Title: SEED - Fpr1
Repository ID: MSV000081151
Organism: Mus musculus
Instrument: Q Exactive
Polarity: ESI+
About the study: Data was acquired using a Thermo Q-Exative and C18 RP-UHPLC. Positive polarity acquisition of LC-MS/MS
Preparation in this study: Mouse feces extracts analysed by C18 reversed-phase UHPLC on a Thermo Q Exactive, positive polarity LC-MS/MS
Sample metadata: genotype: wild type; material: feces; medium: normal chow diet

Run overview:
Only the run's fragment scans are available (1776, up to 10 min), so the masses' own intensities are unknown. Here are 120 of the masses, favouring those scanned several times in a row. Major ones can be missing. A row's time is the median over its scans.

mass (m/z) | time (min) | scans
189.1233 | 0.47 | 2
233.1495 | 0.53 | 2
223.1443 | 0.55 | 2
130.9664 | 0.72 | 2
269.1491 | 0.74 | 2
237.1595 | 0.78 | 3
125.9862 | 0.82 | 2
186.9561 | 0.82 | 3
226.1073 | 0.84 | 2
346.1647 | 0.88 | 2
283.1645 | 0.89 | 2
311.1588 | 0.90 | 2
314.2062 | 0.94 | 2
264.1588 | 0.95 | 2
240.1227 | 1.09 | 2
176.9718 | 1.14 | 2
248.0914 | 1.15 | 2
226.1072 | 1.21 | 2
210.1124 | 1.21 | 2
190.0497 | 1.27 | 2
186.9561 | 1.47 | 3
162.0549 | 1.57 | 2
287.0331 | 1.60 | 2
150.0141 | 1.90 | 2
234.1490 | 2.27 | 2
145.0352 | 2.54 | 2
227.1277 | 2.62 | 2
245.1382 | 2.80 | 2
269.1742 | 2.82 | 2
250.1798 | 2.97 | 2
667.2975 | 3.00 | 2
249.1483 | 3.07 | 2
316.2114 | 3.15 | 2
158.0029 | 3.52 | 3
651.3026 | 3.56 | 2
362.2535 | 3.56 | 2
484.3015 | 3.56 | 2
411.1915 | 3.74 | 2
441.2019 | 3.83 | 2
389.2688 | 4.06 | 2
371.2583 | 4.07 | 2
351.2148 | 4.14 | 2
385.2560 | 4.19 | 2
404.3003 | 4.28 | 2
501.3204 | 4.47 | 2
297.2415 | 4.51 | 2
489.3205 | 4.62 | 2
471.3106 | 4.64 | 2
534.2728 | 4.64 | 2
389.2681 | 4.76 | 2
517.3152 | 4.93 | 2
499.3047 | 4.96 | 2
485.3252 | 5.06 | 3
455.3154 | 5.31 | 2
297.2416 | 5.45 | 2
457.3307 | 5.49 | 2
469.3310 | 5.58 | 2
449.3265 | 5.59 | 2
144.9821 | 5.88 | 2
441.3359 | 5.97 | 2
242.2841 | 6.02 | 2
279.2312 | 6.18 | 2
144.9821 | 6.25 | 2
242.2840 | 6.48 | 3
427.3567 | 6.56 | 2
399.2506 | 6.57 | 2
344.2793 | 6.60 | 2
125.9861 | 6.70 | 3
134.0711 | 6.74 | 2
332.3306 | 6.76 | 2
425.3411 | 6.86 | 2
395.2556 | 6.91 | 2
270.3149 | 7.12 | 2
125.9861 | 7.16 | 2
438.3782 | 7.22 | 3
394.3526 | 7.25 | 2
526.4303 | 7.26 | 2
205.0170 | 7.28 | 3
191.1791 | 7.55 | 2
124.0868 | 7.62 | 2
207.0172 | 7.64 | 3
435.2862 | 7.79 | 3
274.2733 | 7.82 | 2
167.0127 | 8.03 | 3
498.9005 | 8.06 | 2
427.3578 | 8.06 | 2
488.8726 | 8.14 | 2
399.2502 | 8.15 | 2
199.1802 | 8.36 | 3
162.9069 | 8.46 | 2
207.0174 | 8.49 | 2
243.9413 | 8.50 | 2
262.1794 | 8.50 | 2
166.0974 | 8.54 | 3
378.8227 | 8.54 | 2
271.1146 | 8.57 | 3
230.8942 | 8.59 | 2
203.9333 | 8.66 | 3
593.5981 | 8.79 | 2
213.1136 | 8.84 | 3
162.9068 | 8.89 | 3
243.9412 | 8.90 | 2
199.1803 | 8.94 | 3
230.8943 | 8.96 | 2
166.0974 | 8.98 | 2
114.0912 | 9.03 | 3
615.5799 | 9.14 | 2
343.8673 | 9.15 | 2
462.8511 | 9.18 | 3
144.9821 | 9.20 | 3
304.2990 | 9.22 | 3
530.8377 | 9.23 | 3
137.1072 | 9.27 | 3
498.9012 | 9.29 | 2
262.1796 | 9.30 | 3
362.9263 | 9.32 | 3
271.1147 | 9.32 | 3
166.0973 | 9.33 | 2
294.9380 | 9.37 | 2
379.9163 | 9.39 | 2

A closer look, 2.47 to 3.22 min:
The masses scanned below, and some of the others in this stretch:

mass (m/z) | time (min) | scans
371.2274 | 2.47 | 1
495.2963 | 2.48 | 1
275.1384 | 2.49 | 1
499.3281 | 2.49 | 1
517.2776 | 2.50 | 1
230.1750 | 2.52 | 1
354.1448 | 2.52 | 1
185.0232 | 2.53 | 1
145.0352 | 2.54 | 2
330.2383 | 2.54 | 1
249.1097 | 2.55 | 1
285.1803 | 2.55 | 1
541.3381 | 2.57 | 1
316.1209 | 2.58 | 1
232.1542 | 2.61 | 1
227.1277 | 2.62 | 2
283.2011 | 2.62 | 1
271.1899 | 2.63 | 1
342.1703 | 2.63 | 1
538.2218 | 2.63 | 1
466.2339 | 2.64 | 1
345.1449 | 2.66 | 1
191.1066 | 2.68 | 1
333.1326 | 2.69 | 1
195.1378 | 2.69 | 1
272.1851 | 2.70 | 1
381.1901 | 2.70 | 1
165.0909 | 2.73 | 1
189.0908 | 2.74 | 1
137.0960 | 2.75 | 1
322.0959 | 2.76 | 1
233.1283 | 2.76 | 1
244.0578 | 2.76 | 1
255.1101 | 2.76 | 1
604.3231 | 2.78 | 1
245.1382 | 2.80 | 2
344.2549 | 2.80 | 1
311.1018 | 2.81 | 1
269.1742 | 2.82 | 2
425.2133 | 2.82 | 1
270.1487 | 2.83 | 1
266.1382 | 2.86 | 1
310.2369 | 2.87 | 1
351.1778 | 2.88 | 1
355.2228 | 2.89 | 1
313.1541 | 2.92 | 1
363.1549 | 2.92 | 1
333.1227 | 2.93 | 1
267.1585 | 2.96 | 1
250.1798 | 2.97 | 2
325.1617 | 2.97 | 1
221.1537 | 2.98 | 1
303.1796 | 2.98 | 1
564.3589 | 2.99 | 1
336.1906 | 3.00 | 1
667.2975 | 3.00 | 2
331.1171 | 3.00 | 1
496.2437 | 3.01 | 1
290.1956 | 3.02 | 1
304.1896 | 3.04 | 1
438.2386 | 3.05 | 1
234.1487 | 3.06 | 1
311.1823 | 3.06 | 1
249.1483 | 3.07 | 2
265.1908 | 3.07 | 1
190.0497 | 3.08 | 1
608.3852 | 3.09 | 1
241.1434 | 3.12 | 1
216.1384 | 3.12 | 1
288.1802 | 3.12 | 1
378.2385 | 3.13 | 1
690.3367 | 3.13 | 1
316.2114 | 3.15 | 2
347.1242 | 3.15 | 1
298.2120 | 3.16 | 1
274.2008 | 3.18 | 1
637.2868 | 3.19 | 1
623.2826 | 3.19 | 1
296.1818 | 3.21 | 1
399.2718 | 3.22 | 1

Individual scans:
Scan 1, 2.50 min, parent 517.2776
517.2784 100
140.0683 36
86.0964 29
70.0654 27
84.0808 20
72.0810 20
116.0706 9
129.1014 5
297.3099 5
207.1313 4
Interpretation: Likely formula C28H38N4O4 ([M+Na]+, ion C28H38N4NaO4+). This ion alone may not settle the call.
Peaks: 517.2784 C28H38N4NaO4+ (precursor); 140.0683 C5H11NNaO2+; 129.1014 C6H13N2O+; 116.0706 C5H10NO2+; 86.0964 C5H12N+; 84.0808 C5H10N+; 72.0810 C4H10N+; 70.0654 C4H8N+

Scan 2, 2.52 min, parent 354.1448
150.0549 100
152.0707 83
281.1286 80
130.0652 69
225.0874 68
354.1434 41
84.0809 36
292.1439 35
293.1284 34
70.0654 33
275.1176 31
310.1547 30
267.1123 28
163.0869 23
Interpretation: Likely formula C19H19N3O4 ([M+H]+, ion C19H20N3O4+).
Ranked candidates for C19H19N3O4 [M+H]+: 46% Cc1ncc(CO)c(C2NC(C(=O)O)Cc3c2[nH]c2ccccc32)c1O; 9% Cc1ncc(CO)c(C=NC(Cc2c[nH]c3ccccc23)C(=O)O)c1O; 3% O=C(O)C1=CC(=CC=NC(Cc2c[nH]c3ccccc23)C(=O)O)CCN1; 42% other
Peaks: 354.1434 C19H20N3O4+ (precursor); 310.1547 C18H20N3O2+ (loss of CO2); 293.1284 C18H17N2O2+ (loss of CH3NO2); 292.1439 C18H18N3O+ (loss of CH2O3); 281.1286 C17H17N2O2+ (loss of C2H3NO2); 275.1176 C18H15N2O+ (loss of CH5NO3); 267.1123 C16H15N2O2+ (loss of C3H5NO2); 225.0874 C10H13N2O4+; 163.0869 C9H11N2O+; 152.0707 C8H10NO2+; 150.0549 C8H8NO2+; 130.0652 C9H8N+; 84.0809 C5H10N+; 70.0654 C4H8N+

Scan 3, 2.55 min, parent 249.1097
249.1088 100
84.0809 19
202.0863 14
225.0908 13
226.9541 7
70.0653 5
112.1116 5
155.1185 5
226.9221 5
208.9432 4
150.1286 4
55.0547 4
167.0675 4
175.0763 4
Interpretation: Small ions: 112.1116 C7H14N+, 84.0809 C5H10N+, 70.0653 C4H8N+, 55.0547 C4H7+. Often a marker: 84.0809 (lysine or pipecolate immonium), 70.0653 (proline immonium); isomers are possible.

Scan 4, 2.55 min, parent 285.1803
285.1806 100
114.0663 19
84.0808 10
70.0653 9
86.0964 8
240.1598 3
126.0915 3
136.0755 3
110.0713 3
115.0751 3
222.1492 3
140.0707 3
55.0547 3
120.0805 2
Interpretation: Ion formula probably C14H25N2O4+. This ion alone may not settle the call.
Peaks: 285.1806 C14H25N2O4+ (precursor); 240.1598 C13H22NO3+ (loss of CH3NO); 222.1492 C13H20NO2+ (loss of CH5NO2); 140.0707 C7H10NO2+; 136.0755 C8H10NO+; 126.0915 C7H12NO+; 120.0805 C8H10N+; 115.0751 C6H11O2+; 86.0964 C5H12N+; 84.0808 C5H10N+; 70.0653 C4H8N+; 55.0547 C4H7+

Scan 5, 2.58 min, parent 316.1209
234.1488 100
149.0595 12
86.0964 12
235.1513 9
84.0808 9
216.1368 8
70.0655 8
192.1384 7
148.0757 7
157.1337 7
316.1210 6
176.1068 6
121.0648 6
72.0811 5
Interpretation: Ion formula probably C14H22NO5S+.
Peaks: 316.1210 C14H22NO5S+ (precursor); 234.1488 C14H20NO2+ (loss of H2O3S); 192.1384 C12H18NO+; 176.1068 C11H14NO+; 149.0595 C9H9O2+; 148.0757 C9H10NO+; 121.0648 C8H9O+; 86.0964 C5H12N+; 84.0808 C5H10N+; 72.0811 C4H10N+; 70.0655 C4H8N+

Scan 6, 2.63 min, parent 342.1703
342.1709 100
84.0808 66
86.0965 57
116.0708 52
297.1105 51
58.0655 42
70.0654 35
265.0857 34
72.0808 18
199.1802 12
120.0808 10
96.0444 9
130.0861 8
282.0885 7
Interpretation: Likely formula C20H24NO4 ([M]+, ion C20H24NO4+).
Ranked candidates: 11% Magnoflorine, COc1cc2c3c(c1[O-])-c1c(ccc(OC)c1O)CC3[N+](C)(C)CC2 as [M]+; 7% COc1cc2c(cc1O)CC1c3c(cc(O)c(OC)c3-2)CC[N+]1(C)C as [M]+; 6% CCN1CCc2cc(OC)c(O)c3c2C1Cc1cc(O)c(OC)cc1-3 as [M+H]+; 5% COc1ccc2c(c1O)-c1c(OC)c(O)cc3c1C(C2)[N+](C)(C)CC3 as [M]+; 4% COc1cc2c3c(c1O)-c1c(ccc(O)c1OC)CC3[N+](C)(C)CC2 as [M]+; 67% other
Peaks: 342.1709 C20H24NO4+ (precursor); 282.0885 C17H14O4+•; 265.0857 C17H13O3+; 130.0861 C6H12NO2+; 120.0808 C8H10N+; 116.0708 C5H10NO2+; 96.0444 C5H6NO+; 86.0965 C5H12N+; 84.0808 C5H10N+; 72.0808 C4H10N+; 70.0654 C4H8N+; 58.0655 C3H8N+

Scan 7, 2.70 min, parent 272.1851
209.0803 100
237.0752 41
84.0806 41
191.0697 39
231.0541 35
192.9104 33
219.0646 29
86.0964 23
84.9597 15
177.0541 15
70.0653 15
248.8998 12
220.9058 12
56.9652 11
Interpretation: Ion formula probably C14H26NO4+. The call may need more than this one scan. Some main peaks are unassigned, so the spectrum may be mixed.

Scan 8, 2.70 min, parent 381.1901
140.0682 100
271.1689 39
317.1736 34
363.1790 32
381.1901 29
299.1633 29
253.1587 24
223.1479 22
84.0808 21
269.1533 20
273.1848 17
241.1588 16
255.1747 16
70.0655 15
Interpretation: Precursor loses H2O to 363.1790, CH2O2 + H2O to 317.1736. Small ions: 84.0808 C5H10N+, 70.0655 C4H8N+. Often a marker: 84.0808 (lysine or pipecolate immonium), 70.0655 (proline immonium); isomers are possible.

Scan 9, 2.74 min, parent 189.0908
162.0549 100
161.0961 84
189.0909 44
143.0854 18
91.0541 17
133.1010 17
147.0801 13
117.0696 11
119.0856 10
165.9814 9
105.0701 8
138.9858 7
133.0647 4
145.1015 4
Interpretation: Composition C12H13O2+; not identified further.
Peaks: 189.0909 C12H13O2+ (precursor); 161.0961 C11H13O+ (loss of CO); 147.0801 C10H11O+ (loss of C2H2O); 143.0854 C11H11+ (loss of CH2O2); 133.1010 C10H13+ (loss of C2O2); 119.0856 C9H11+ (loss of C3H2O2); 117.0696 C9H9+ (loss of C3H4O2); 105.0701 C8H9+ (loss of C4H4O2); 91.0541 C7H7+ (loss of C5H6O2)

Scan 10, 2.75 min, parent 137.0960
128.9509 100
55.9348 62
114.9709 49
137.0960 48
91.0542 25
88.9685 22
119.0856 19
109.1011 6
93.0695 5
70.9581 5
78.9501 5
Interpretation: Ion formula probably C9H13O+. Some main peaks are unassigned, so the spectrum may be mixed.

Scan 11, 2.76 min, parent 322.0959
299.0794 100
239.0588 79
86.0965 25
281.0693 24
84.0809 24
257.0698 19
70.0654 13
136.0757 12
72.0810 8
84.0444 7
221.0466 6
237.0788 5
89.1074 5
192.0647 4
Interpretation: Small ions: 136.0757 C8H10NO+, 86.0965 C5H12N+, 84.0809 C5H10N+, 84.0444 C4H6NO+, 72.0810 C4H10N+, 70.0654 C4H8N+. Often a marker: 86.0965 (leucine or isoleucine immonium), 84.0809 (lysine or pipecolate immonium); isomers are possible.

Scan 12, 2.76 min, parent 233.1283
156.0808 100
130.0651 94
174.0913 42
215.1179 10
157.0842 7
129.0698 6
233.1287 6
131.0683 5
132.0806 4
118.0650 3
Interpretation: Tentatively N-acetyl-l-tryptophanol, CC(=O)NC(CO)Cc1c[nH]c2ccccc12 (C13H16N2O2, [M+H]+). Class: Indoles and derivatives.
Ranked candidates for C13H16N2O2 [M+H]+: 62% N-acetyl-l-tryptophanol, CC(=O)NC(CO)Cc1c[nH]c2ccccc12; 38% other
Peaks: 233.1287 C13H17N2O2+ (precursor); 215.1179 C13H15N2O+ (loss of H2O); 174.0913 C11H12NO+ (loss of C2H5NO); 156.0808 C11H10N+ (loss of C2H7NO2); 130.0651 C9H8N+; 129.0698 C10H9+

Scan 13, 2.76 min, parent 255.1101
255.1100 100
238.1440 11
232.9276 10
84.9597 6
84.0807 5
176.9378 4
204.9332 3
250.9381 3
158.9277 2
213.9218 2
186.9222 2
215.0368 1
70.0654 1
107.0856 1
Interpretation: Elutes with scan 12, and together they fit one molecule, C13H16N2O2, as [M+H]+ there and [M+Na]+ here. That would make the ion C13H16N2NaO2+.

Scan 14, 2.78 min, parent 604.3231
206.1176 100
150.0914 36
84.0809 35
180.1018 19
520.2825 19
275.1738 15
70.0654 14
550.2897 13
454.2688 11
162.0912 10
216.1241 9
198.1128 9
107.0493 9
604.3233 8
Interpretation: Ion formula probably C31H46N3O9+.
Ranked candidates for C31H45N3O9 [M+H]+: 14% O=C(CCc1ccc(O)cc1)NCCCN(CCCCNCC(=O)C(O)C(O)C(O)CO)C(=O)CCc1ccc(O)cc1 (in silico); 86% other
Peaks: 604.3233 C31H46N3O9+ (precursor); 550.2897 C31H40N3O6+ (loss of 3 H2O); 520.2825 C30H38N3O5+; 454.2688 C26H36N3O4+; 216.1241 C10H18NO4+; 206.1176 C12H16NO2+; 198.1128 C10H16NO3+; 180.1018 C10H14NO2+; 162.0912 C10H12NO+; 150.0914 C9H12NO+; 107.0493 C7H7O+; 84.0809 C5H10N+; 70.0654 C4H8N+

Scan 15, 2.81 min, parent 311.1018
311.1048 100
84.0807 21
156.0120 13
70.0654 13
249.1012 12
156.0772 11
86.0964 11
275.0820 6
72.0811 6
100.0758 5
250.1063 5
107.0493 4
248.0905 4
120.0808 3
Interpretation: Precursor loses 2 H2O to 275.0820. Small ions: 120.0808 C8H10N+, 107.0493 C7H7O+, 100.0758 C5H10NO+, 86.0964 C5H12N+, 84.0807 C5H10N+, 72.0811 C4H10N+, 70.0654 C4H8N+. Often a marker: 120.0808 (phenylalanine immonium), 86.0964 (leucine or isoleucine immonium), 84.0807 (lysine or pipecolate immonium); isomers are possible.

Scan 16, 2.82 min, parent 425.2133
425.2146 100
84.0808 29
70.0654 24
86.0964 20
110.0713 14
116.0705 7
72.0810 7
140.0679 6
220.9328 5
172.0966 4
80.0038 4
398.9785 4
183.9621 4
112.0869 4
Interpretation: Small ions: 116.0705 C5H10NO2+, 112.0869 C5H10N3+, 110.0713 C5H8N3+, 86.0964 C5H12N+, 84.0808 C5H10N+, 72.0810 C4H10N+, 70.0654 C4H8N+. Often a marker: 110.0713 (histidine immonium), 86.0964 (leucine or isoleucine immonium), 84.0808 (lysine or pipecolate immonium); isomers are possible.

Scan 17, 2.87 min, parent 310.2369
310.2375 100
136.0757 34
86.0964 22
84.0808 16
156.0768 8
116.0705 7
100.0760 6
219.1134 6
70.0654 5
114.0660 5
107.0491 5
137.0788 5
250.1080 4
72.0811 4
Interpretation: Candidate ion formulas, none certain: C18H32NO3+, score 0.30. Small ions: 136.0757 C8H10NO+, 116.0705 C5H10NO2+, 107.0491 C7H7O+, 100.0760 C5H10NO+, 86.0964 C5H12N+, 84.0808 C5H10N+, 72.0811 C4H10N+, 70.0654 C4H8N+. Often a marker: 136.0757 (tyrosine immonium), 86.0964 (leucine or isoleucine immonium), 84.0808 (lysine or pipecolate immonium); isomers are possible.

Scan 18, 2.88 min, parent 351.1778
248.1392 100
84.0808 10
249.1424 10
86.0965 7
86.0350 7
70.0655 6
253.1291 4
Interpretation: Small ions: 86.0965 C5H12N+, 84.0808 C5H10N+, 70.0655 C4H8N+.

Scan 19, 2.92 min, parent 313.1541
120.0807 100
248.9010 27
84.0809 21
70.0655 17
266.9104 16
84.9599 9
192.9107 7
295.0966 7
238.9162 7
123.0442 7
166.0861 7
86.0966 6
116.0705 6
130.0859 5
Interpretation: [M+H]+ of C18H20N2O3; probably Phe-Phe, NC(Cc1ccccc1)C(=O)NC(Cc1ccccc1)C(=O)O or a near isomer. Class: Carboxylic acids and derivatives.
Peaks: 166.0861 C9H12NO2+; 130.0859 C6H12NO2+; 123.0442 C7H7O2+; 120.0807 C8H10N+; 116.0705 C5H10NO2+; 86.0966 C5H12N+; 84.0809 C5H10N+; 70.0655 C4H8N+

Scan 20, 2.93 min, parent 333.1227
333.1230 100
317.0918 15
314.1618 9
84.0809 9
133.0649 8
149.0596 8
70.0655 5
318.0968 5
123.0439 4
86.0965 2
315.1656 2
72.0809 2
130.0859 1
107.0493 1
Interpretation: Likely formula C20H16N2O3 ([M+H]+, ion C20H17N2O3+).
Peaks: 333.1230 C20H17N2O3+ (precursor); 317.0918 C19H13N2O3+ (loss of CH4); 149.0596 C9H9O2+; 133.0649 C9H9O+; 123.0439 C7H7O2+; 107.0493 C7H7O+; 70.0655 C4H8N+

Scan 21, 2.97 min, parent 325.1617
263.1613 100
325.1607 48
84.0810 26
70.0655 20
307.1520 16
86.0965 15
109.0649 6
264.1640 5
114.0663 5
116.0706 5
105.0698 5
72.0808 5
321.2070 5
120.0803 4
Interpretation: Candidate ion formulas, none certain: C12H25N2O8+, score 0.09. Precursor loses H2O to 307.1520. Small ions: 109.0649 C7H9O+, 86.0965 C5H12N+, 84.0810 C5H10N+, 70.0655 C4H8N+. Often a marker: 84.0810 (lysine or pipecolate immonium), 70.0655 (proline immonium); isomers are possible.

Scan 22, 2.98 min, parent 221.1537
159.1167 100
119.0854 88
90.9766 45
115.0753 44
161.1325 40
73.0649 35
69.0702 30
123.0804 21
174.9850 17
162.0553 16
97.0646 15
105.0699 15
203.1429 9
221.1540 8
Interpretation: Likely formula C14H20O2 ([M+H]+, ion C14H21O2+).
Peaks: 221.1540 C14H21O2+ (precursor); 203.1429 C14H19O+ (loss of H2O); 161.1325 C12H17+ (loss of C2H4O2); 159.1167 C12H15+ (loss of C2H6O2); 123.0804 C8H11O+ (loss of C6H10O); 119.0854 C9H11+; 115.0753 C6H11O2+; 105.0699 C8H9+; 97.0646 C6H9O+; 73.0649 C4H9O+; 69.0702 C5H9+

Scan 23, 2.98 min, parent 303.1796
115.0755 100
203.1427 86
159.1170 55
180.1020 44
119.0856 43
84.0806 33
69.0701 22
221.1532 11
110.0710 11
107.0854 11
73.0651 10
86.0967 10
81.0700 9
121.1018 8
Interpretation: Small ions: 159.1170 C12H15+, 121.1018 C9H13+, 119.0856 C9H11+, 115.0755 C6H11O2+, 110.0710 C5H8N3+, 107.0854 C8H11+, 86.0967 C5H12N+, 84.0806 C5H10N+, 81.0700 C6H9+, 73.0651 C4H9O+, 69.0701 C5H9+. Often a marker: 84.0806 (lysine or pipecolate immonium); isomers are possible.

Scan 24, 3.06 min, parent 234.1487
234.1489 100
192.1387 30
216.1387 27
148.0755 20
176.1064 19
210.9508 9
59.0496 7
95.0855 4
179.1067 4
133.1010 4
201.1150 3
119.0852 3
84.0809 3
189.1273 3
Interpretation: Composition C14H20NO2+; not identified further. This scan alone may not settle the call.
Peaks: 234.1489 C14H20NO2+ (precursor); 216.1387 C14H18NO+ (loss of H2O); 201.1150 C13H15NO+•; 192.1387 C12H18NO+ (loss of C2H2O); 189.1273 C13H17O+ (loss of CH3NO); 179.1067 C11H15O2+ (loss of C3H5N); 176.1064 C11H14NO+ (loss of C3H6O); 148.0755 C9H10NO+ (loss of C5H10O); 133.1010 C10H13+; 119.0852 C9H11+; 95.0855 C7H11+; 84.0809 C5H10N+; 59.0496 C3H7O+

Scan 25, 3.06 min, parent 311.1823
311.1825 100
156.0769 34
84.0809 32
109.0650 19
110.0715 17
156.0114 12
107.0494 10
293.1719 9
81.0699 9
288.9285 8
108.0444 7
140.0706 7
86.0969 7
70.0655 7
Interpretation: Candidate ion formulas, none certain: C13H23N6O3+, score 0.85. Assuming C13H23N6O3+: peaks explained: 293.1719 C13H21N6O2+, 156.0769 C6H10N3O2+, 140.0706 C7H10NO2+, 110.0715 C5H8N3+, 109.0650 C7H9O+, 108.0444 C6H6NO+, 107.0494 C7H7O+, 86.0969 C5H12N+, 84.0809 C5H10N+, 81.0699 C6H9+, 70.0655 C4H8N+. Precursor loses H2O to 293.1719.

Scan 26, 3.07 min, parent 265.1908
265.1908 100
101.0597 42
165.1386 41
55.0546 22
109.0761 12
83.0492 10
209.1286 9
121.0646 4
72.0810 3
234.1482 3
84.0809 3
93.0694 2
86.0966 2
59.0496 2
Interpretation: Ion formula probably C15H25N2O2+.
Peaks: 265.1908 C15H25N2O2+ (precursor); 234.1482 C14H20NO2+ (loss of CH5N); 209.1286 C11H17N2O2+ (loss of C4H8); 165.1386 C10H17N2+; 121.0646 C8H9O+; 109.0761 C6H9N2+; 101.0597 C5H9O2+; 93.0694 C7H9+; 86.0966 C5H12N+; 84.0809 C5H10N+; 83.0492 C5H7O+; 72.0810 C4H10N+; 59.0496 C3H7O+; 55.0546 C4H7+

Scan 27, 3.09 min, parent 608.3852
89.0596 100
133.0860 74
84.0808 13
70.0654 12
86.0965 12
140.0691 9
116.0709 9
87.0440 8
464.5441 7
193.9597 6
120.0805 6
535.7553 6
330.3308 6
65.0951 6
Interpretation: [M+NH4]+ of C26H54O14, probably HO-PEG13-OH, OCCOCCOCCOCCOCCOCCOCCOCCOCCOCCOCCOCCOCCO. Class: Organooxygen compounds.
Ranked candidates for C26H54O14 [M+NH4]+: 78% HO-PEG13-OH, OCCOCCOCCOCCOCCOCCOCCOCCOCCOCCOCCOCCOCCO; 22% other
Peaks: 133.0860 C6H13O3+ from *CCOCCOCCO; 89.0596 C4H9O2+ from *CCOCCO; 87.0440 C4H7O2+

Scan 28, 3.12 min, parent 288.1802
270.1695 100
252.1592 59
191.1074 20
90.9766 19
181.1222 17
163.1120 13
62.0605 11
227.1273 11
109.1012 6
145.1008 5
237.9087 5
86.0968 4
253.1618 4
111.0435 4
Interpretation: Likely formula C14H25NO5 ([M+H]+, ion C14H26NO5+).
Ranked candidates for C14H25NO5 [M+H]+: 11% O=C(O)CCCCCCCC(=O)CCC(=O)NCCO; 89% other
Peaks: 270.1695 C14H24NO4+ (loss of H2O); 252.1592 C14H22NO3+ (loss of 2 H2O); 227.1273 C12H19O4+ (loss of C2H7NO); 191.1074 C12H15O2+; 181.1222 C11H17O2+; 163.1120 C11H15O+; 145.1008 C11H13+; 111.0435 C6H7O2+; 109.1012 C8H13+; 86.0968 C5H12N+; 62.0605 C2H8NO+

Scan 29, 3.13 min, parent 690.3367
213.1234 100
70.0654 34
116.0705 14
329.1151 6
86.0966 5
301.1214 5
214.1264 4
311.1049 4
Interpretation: Composition C30H52N5O11S+; not identified further.
Peaks: 213.1234 C10H17N2O3+; 116.0705 C5H10NO2+; 86.0966 C5H12N+; 70.0654 C4H8N+

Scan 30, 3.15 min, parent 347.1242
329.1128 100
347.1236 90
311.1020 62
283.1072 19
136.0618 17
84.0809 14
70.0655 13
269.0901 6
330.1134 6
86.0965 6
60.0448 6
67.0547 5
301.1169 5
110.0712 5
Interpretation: Ion C17H19N2O6+; neutral C17H18N2O6, RDBE 10; structure open.
Peaks: 347.1236 C17H19N2O6+ (precursor); 329.1128 C17H17N2O5+ (loss of H2O); 311.1020 C17H15N2O4+ (loss of 2 H2O); 301.1169 C16H17N2O4+ (loss of CH2O2); 283.1072 C16H15N2O3+ (loss of CH2O2 + H2O); 86.0965 C5H12N+; 84.0809 C5H10N+; 70.0655 C4H8N+; 67.0547 C5H7+; 60.0448 C2H6NO+

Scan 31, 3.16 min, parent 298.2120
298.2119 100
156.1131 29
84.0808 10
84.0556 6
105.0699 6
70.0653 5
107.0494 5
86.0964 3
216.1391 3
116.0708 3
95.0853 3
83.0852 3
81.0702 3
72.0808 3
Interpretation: Candidate ion formulas, none certain: C15H28N3O3+, score 0.82. If right, neutral C15H27N3O3, [M+H]+. Assuming C15H28N3O3+: peaks explained: 216.1391 C14H18NO+, 156.1131 C7H14N3O+, 116.0708 C5H10NO2+, 107.0494 C7H7O+, 105.0699 C8H9+, 95.0853 C7H11+, 86.0964 C5H12N+, 84.0808 C5H10N+, 84.0556 C3H6N3+, 83.0852 C6H11+, 81.0702 C6H9+, 72.0808 C4H10N+, 70.0653 C4H8N+.

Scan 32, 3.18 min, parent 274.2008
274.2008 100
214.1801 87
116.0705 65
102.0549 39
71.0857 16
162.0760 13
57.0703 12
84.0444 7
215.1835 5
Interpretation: Level 3: related to the [M+H]+ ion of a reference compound, CCCCCCCCNC(CC(=O)O)C(=O)O, with +C2H4 (+28.0313 Da). Formula C14H27NO4, [M+H]+. The link is tentative.
Peaks: 274.2008 C14H28NO4+ (precursor); 214.1801 C12H24NO2+ (loss of C2H4O2); 162.0760 C6H12NO4+; 116.0705 C5H10NO2+; 102.0549 C4H8NO2+; 84.0444 C4H6NO+; 71.0857 C5H11+; 57.0703 C4H9+

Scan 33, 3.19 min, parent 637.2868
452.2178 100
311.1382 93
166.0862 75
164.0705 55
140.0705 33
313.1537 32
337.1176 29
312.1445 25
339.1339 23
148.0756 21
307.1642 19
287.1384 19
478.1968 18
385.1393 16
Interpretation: Likely formula C33H40N4O9 ([M+H]+, ion C33H41N4O9+).
Ranked candidates for C33H40N4O9 [M+H]+: 6% CC1=C(CCC(=O)O)C(=Cc2[nH]c(CC3NC(=O)C(C(O)CO)=C3C)c(C)c2CCC(=O)O)N=C1C=C1NC(=O)C(C)=C1CCO (in silico); 4% Cc1c(C=O)[nH]c(Cc2[nH]c3c(c2C)C(=O)C(C(=O)O)C3c2[nH]c(CC3NC(=O)C(CO)C3C)c(C)c2CCC(=O)O)c1CCO (in silico); 90% other
Peaks: 478.1968 C26H28N3O6+; 452.2178 C25H30N3O5+; 385.1393 C20H21N2O6+; 339.1339 C19H19N2O4+; 337.1176 C19H17N2O4+; 313.1537 C18H21N2O3+; 312.1445 C15H22NO6+; 311.1382 C18H19N2O3+; 307.1642 C16H23N2O4+; 287.1384 C16H19N2O3+; 166.0862 C9H12NO2+; 164.0705 C9H10NO2+; 148.0756 C9H10NO+; 140.0705 C7H10NO2+

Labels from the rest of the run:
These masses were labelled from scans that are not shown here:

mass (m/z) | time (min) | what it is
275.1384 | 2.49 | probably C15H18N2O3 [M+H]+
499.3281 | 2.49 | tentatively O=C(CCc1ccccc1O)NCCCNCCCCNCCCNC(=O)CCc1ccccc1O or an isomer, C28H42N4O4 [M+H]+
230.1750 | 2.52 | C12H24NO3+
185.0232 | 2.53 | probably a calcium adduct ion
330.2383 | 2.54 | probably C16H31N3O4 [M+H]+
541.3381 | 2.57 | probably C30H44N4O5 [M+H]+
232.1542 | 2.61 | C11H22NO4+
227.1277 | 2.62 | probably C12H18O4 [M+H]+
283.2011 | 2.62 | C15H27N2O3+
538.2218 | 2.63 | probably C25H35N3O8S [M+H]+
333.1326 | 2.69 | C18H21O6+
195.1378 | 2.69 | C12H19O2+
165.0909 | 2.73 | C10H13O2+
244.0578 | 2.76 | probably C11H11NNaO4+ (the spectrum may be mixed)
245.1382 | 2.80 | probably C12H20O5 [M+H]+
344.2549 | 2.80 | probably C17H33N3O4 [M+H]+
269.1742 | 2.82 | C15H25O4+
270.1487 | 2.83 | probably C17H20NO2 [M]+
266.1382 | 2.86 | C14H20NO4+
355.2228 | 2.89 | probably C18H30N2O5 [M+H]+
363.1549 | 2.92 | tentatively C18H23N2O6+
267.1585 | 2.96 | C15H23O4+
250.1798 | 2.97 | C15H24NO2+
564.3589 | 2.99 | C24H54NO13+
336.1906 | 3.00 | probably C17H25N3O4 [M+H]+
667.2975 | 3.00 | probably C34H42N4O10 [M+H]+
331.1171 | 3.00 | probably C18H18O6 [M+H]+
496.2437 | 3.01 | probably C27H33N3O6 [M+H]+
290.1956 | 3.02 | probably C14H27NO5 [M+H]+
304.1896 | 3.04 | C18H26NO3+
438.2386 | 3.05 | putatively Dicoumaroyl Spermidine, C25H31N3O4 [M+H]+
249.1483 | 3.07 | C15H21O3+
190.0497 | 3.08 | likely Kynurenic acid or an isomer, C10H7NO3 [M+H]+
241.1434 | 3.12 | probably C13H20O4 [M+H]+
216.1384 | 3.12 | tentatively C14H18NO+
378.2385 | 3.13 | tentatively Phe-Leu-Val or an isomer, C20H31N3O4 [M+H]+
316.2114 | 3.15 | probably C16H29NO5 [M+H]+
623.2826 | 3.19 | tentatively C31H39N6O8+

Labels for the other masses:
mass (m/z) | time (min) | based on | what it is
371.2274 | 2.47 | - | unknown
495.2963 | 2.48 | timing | probably [M+H]+ of the molecule that gives 517.2776 (C28H38N4O4)
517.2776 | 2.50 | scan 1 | probably C28H38N4O4 [M+Na]+
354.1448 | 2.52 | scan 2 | probably C19H19N3O4 [M+H]+
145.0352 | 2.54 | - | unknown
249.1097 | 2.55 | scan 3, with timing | probably [M+Na]+ of the molecule that gives 227.1277 (C12H18O4)
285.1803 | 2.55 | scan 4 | tentatively C14H25N2O4+
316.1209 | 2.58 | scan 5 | tentatively C14H22NO5S+
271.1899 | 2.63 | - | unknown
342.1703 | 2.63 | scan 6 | probably C20H24NO4 [M]+
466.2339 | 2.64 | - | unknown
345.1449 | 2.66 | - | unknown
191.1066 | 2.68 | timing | probably [M+H-2H2O]+ of the molecule that gives 227.1277 (C12H18O4)
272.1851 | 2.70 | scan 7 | tentatively C14H26NO4+ (the spectrum may be mixed)
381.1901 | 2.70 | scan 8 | unknown
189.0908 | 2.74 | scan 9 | C12H13O2+
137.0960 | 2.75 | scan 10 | tentatively C9H13O+ (the spectrum may be mixed)
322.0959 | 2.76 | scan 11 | unknown
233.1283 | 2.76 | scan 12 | tentatively N-acetyl-l-tryptophanol, C13H16N2O2 [M+H]+
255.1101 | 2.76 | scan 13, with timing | probably [M+Na]+ of the molecule that gives 233.1283 (tentatively N-acetyl-l-tryptophanol)
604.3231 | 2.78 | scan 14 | tentatively C31H46N3O9+
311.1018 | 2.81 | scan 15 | unknown
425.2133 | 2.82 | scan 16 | unknown
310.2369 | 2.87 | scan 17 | unknown
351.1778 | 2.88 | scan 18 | unknown
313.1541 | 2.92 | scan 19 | likely Phe-Phe or an isomer, C18H20N2O3 [M+H]+
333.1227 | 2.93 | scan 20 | probably C20H16N2O3 [M+H]+
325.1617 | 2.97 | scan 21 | unknown
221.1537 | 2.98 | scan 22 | probably C14H20O2 [M+H]+
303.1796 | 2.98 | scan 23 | unknown
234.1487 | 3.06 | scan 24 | probably C14H20NO2+
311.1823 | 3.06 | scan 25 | unknown
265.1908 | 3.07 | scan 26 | tentatively C15H25N2O2+
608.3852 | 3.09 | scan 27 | likely HO-PEG13-OH, C26H54O14 [M+NH4]+, usually a lab contaminant
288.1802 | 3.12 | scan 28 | probably C14H25NO5 [M+H]+
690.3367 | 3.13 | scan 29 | C30H52N5O11S+
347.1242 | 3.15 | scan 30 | C17H19N2O6+
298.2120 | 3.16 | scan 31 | unknown
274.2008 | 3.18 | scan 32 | probably C14H27NO4 [M+H]+
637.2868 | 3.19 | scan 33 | probably C33H40N4O9 [M+H]+
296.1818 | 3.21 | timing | probably [M+Na]+ of the molecule that gives 274.2008 (C14H27NO4)
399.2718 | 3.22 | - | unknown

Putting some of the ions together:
- At 2.50 min, 2 masses probably come from one molecule, C28H38N4O4: 517.2776 [M+Na]+ and 495.2963 [M+H]+.
- At 2.62 min, 3 masses probably come from one molecule, C12H18O4: 227.1277 [M+H]+, 249.1097 [M+Na]+ and 191.1066 [M+H-2H2O]+.
- At 2.76 min, 2 masses probably come from one molecule, tentatively N-acetyl-l-tryptophanol (C13H16N2O2): 233.1283 [M+H]+ and 255.1101 [M+Na]+.
- At 3.18 min, 2 masses probably come from one molecule, C14H27NO4: 274.2008 [M+H]+ and 296.1818 [M+Na]+.